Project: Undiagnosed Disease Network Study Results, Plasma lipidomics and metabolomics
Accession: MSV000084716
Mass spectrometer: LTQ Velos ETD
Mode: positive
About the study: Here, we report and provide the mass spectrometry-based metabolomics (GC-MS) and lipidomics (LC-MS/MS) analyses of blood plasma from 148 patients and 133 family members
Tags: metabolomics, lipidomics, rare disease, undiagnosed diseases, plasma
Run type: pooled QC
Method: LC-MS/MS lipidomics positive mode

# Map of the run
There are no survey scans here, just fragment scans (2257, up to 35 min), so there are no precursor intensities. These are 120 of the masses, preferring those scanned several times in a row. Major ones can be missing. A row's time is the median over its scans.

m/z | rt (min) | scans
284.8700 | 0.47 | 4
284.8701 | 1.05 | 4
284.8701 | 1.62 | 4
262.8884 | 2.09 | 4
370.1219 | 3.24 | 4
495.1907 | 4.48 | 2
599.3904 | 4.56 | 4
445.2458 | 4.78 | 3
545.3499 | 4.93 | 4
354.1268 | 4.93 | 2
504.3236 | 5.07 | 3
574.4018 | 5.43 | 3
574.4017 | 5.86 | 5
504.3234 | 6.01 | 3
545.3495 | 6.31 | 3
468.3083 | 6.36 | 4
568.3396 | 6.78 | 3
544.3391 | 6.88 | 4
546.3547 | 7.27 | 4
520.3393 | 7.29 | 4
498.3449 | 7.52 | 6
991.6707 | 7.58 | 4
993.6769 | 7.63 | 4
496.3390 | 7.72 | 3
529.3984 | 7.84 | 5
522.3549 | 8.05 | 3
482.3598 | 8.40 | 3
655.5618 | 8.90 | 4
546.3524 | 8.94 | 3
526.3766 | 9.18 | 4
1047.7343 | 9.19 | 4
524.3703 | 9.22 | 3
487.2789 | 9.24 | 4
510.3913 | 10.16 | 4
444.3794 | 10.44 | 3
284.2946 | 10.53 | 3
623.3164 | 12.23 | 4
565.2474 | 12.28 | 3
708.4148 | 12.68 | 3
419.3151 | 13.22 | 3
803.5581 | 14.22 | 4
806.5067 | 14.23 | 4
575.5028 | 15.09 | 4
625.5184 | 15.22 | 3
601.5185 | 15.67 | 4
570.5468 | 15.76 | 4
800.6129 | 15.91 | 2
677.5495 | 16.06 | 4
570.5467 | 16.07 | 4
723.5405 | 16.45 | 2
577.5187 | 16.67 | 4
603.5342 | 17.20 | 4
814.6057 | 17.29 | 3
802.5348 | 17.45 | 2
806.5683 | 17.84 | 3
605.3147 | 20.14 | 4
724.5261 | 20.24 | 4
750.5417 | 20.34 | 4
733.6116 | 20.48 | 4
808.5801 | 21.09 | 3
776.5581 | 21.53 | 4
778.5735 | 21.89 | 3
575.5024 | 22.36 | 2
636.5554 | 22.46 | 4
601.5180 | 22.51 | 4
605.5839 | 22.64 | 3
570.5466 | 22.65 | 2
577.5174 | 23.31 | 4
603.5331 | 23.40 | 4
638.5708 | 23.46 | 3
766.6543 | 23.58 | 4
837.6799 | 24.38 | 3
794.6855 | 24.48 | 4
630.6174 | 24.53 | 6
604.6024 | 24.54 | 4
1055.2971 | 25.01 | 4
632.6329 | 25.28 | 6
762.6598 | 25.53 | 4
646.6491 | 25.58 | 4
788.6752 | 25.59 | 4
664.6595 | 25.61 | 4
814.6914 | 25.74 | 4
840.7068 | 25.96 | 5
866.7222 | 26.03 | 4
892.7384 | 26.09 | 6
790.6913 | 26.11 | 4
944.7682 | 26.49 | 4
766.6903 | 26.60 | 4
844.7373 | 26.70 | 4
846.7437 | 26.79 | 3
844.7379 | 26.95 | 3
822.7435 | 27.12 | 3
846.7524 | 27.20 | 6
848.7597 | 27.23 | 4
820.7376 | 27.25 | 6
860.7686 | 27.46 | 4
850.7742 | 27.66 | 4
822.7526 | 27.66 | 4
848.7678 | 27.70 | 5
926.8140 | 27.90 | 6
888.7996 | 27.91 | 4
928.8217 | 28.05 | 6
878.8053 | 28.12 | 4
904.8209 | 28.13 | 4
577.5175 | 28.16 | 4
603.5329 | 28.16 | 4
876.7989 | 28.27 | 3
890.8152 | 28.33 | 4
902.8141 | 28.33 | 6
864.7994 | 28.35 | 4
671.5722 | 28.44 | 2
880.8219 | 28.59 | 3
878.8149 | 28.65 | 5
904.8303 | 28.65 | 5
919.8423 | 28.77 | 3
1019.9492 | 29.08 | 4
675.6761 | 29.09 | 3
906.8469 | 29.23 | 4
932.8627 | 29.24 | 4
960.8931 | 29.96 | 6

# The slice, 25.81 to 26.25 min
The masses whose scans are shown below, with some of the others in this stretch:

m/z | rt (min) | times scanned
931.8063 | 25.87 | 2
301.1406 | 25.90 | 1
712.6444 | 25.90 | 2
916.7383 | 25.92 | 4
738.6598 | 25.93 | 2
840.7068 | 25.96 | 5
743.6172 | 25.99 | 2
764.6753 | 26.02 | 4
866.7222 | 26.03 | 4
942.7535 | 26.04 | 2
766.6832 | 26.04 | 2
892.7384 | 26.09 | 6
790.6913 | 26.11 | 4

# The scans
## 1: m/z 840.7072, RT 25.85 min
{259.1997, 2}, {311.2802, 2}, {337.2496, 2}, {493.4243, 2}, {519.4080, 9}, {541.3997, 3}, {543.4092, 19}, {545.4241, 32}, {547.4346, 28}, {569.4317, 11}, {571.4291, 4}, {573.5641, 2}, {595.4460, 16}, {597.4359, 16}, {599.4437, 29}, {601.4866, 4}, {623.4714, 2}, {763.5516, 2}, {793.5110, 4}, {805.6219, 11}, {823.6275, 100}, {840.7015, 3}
Ion formula probably C53H94NO6+. Some main peaks are unassigned, so the spectrum may be mixed.

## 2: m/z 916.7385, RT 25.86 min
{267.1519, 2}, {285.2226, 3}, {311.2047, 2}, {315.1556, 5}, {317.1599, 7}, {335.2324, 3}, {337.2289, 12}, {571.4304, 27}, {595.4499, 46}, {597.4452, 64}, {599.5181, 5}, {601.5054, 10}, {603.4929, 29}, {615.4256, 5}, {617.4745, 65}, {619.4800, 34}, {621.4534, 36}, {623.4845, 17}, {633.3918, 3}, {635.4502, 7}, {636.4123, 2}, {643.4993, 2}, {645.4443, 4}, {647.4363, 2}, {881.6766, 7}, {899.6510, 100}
Ion formula probably C59H98NO6+. Some main peaks are unassigned, so the spectrum may be mixed.

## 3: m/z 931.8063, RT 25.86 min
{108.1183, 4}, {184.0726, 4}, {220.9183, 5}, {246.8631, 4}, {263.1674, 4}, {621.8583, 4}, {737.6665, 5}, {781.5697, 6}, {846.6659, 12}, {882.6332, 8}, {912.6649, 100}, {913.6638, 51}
Ion formula probably C57H107N2O7+. This ion alone may not settle the call.

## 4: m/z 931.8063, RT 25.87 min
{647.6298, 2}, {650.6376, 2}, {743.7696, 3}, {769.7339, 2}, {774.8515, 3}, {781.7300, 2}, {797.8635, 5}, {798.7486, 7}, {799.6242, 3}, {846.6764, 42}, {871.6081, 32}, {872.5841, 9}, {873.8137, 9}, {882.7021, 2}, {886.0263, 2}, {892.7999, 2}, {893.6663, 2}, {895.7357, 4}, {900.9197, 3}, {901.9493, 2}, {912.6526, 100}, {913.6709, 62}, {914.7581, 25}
Ion formula probably C57H107N2O7+. This ion alone may not settle the call.

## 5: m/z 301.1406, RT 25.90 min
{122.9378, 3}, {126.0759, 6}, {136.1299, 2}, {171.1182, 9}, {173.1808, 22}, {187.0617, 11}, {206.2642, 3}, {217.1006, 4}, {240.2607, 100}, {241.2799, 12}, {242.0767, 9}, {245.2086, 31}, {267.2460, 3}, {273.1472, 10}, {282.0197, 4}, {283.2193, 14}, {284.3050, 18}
Ion formula probably C16H22NaO4+. A better scan would help confirm this. Some main peaks are unassigned, so the spectrum may be mixed.

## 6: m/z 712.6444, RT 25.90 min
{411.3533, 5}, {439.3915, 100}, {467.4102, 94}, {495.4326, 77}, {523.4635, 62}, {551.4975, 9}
The ion is C43H86NO6+.

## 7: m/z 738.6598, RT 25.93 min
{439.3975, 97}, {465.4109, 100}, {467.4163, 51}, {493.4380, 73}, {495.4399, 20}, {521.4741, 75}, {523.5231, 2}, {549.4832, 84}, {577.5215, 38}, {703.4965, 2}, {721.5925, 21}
Ion formula probably C45H88NO6+.

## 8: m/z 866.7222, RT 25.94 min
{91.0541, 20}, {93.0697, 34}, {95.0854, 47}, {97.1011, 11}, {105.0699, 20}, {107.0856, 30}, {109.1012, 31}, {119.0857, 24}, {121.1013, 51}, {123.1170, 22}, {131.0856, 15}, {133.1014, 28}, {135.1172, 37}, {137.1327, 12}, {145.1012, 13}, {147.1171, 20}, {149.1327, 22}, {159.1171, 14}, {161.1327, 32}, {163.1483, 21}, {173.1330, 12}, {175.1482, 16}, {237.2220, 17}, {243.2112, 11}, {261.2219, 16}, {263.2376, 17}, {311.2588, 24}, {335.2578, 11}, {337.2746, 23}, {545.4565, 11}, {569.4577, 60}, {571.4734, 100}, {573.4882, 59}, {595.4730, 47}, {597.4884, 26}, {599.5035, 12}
[M+NH4]+ of TG 52:7, C55H92O6 (rule-based lipid annotation). Only the total of carbons and double bonds is known.
Peak assignments:
  91.0541 C7H7+
  93.0697 C7H9+
  95.0854 C7H11+
  97.1011 C7H13+
  105.0699 C8H9+
  107.0856 C8H11+
  109.1012 C8H13+
  119.0857 C9H11+
  121.1013 C9H13+
  123.1170 C9H15+
  131.0856 C10H11+
  133.1014 C10H13+
  135.1172 C10H15+
  137.1327 C10H17+
  145.1012 C11H13+
  147.1171 C11H15+
  149.1327 C11H17+
  159.1171 C12H15+
  161.1327 C12H17+
  163.1483 C12H19+
  173.1330 C13H17+
  175.1482 C13H19+
  237.2220 C16H29O+
  243.2112 C18H27+
  261.2219 C18H29O+
  263.2376 C18H31O+
  311.2588 C19H35O3+
  335.2578 C21H35O3+
  337.2746 C21H37O3+
  545.4565 C35H61O4+
  569.4577 C37H61O4+
  571.4734 C37H63O4+
  573.4882 C37H65O4+
  595.4730 C39H63O4+
  597.4884 C39H65O4+
  599.5035 C39H67O4+

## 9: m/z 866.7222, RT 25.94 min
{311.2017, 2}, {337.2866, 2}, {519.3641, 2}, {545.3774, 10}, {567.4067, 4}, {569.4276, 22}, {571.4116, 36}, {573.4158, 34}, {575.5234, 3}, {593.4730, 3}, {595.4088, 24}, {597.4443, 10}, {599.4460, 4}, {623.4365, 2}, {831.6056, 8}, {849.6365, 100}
Ion formula probably C55H96NO6+. Some main peaks are unassigned, so the spectrum may be mixed.

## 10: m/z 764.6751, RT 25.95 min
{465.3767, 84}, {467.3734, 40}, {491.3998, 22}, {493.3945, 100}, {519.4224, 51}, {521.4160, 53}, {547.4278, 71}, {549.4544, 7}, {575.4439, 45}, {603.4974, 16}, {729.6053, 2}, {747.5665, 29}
Ion formula probably C47H90NO6+. Some main peaks are unassigned, so the spectrum may be mixed.

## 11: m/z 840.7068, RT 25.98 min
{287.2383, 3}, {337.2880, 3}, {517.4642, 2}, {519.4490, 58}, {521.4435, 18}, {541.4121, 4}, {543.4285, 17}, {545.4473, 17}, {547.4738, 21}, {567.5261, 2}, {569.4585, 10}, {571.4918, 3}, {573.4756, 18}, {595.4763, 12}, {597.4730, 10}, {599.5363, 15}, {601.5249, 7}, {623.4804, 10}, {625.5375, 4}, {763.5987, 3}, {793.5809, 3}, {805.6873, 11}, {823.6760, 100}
Ion formula probably C53H94NO6+. A better scan would help confirm this.

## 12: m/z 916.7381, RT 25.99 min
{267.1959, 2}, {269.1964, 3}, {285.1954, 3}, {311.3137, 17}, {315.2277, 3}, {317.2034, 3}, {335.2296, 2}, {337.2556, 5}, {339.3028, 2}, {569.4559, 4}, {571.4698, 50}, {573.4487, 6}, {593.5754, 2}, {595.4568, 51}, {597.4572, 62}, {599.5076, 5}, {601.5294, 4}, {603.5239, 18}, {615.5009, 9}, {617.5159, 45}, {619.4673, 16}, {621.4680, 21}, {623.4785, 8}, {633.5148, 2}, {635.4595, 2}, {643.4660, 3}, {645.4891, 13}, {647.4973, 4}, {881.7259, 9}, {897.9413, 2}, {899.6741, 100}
The ion is C59H98NO6+.

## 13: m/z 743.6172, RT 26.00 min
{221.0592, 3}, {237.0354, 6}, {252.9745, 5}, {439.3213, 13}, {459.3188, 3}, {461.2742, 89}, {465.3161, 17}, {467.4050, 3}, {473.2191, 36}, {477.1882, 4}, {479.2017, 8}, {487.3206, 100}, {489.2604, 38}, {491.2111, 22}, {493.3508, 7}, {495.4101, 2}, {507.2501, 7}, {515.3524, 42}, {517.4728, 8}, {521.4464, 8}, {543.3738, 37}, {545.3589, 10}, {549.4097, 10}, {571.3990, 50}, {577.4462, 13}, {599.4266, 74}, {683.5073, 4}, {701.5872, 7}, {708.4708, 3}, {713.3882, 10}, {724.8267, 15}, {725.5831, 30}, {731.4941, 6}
Ion formula probably C45H84NaO6+. A better scan would help confirm this. Some main peaks are unassigned, so the spectrum may be mixed.

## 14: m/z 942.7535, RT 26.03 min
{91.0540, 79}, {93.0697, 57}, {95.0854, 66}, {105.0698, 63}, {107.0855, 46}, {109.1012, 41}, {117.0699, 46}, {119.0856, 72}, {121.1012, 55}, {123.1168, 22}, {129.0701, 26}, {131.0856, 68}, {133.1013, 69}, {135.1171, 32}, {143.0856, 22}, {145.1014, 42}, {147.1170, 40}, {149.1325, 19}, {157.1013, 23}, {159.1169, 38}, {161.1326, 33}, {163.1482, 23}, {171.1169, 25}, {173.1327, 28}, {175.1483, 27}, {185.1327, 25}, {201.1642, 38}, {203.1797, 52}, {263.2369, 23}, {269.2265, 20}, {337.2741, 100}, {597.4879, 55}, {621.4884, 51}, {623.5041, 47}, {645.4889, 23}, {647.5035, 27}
Level 3: TG 58:11 | C61H96O6 | [M+NH4]+.
Peak assignments:
  91.0540 C7H7+
  93.0697 C7H9+
  95.0854 C7H11+
  105.0698 C8H9+
  107.0855 C8H11+
  109.1012 C8H13+
  117.0699 C9H9+
  119.0856 C9H11+
  121.1012 C9H13+
  123.1168 C9H15+
  129.0701 C10H9+
  131.0856 C10H11+
  133.1013 C10H13+
  135.1171 C10H15+
  143.0856 C11H11+
  145.1014 C11H13+
  147.1170 C11H15+
  149.1325 C11H17+
  157.1013 C12H13+
  159.1169 C12H15+
  161.1326 C12H17+
  163.1482 C12H19+
  171.1169 C13H15+
  173.1327 C13H17+
  175.1483 C13H19+
  185.1327 C14H17+
  201.1642 C15H21+
  203.1797 C15H23+
  263.2369 C18H31O+
  269.2265 C20H29+
  337.2741 C21H37O3+
  597.4879 C39H65O4+
  621.4884 C41H65O4+
  623.5041 C41H67O4+
  645.4889 C43H65O4+
  647.5035 C43H67O4+

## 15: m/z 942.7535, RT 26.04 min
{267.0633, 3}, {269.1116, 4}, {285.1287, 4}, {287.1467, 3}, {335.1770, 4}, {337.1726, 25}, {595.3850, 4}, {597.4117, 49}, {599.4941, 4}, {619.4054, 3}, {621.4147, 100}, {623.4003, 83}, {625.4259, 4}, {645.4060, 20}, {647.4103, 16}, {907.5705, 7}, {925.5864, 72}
Ion formula probably C61H100NO6+.

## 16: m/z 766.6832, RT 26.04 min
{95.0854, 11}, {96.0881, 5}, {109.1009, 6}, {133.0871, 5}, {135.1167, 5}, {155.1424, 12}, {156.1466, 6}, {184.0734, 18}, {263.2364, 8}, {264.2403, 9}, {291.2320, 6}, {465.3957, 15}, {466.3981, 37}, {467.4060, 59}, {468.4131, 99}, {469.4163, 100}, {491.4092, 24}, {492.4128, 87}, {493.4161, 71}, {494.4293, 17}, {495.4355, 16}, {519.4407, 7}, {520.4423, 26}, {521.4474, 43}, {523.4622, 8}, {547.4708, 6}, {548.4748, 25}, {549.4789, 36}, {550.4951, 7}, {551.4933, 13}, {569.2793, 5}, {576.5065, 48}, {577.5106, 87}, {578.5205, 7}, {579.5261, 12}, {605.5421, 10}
Ion formula probably C47H90NO6+. What was isolated is the M+2 isotope of that ion.

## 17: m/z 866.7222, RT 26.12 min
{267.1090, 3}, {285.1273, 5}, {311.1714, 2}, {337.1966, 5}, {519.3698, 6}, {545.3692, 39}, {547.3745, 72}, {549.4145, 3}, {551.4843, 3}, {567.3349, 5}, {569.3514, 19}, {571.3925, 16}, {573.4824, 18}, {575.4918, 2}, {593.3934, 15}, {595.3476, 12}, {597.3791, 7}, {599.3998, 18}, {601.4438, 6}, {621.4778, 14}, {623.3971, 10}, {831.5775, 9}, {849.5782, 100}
Ion formula probably C55H96NO6+. Some main peaks are unassigned, so the spectrum may be mixed.

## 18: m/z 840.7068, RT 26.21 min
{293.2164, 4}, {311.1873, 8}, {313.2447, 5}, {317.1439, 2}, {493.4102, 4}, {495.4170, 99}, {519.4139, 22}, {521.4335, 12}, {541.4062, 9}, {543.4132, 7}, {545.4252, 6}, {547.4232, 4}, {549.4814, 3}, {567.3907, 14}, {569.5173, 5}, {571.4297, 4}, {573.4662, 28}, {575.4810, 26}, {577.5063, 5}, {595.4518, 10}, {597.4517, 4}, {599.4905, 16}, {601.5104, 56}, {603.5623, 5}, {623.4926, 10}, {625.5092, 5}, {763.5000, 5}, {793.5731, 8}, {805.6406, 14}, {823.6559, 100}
Ion formula probably C53H94NO6+. Some main peaks are unassigned, so the spectrum may be mixed.

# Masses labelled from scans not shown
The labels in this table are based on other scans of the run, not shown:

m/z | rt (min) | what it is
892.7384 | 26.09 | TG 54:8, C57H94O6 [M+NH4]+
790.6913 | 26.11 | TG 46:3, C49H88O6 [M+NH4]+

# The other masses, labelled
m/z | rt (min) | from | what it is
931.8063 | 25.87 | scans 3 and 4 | tentatively C57H107N2O7+
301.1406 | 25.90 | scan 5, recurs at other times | tentatively C16H22NaO4+ (the spectrum may be mixed) (perhaps background, or a peak's tail)
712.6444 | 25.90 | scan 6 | probably C43H86NO6+
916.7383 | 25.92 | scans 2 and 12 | tentatively C59H98NO6+ (the spectrum may be mixed)
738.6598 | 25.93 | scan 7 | tentatively C45H88NO6+
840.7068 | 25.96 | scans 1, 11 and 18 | tentatively C53H94NO6+ (the spectrum may be mixed)
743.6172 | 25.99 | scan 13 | tentatively C45H84NaO6+ (the spectrum may be mixed)
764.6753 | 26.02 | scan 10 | tentatively C47H90NO6+ (the spectrum may be mixed)
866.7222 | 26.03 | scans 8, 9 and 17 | TG 52:7, C55H92O6 [M+NH4]+
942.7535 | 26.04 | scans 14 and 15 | TG 58:11, C61H96O6 [M+NH4]+
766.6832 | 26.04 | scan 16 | perhaps an isotope peak of C47H90NO6+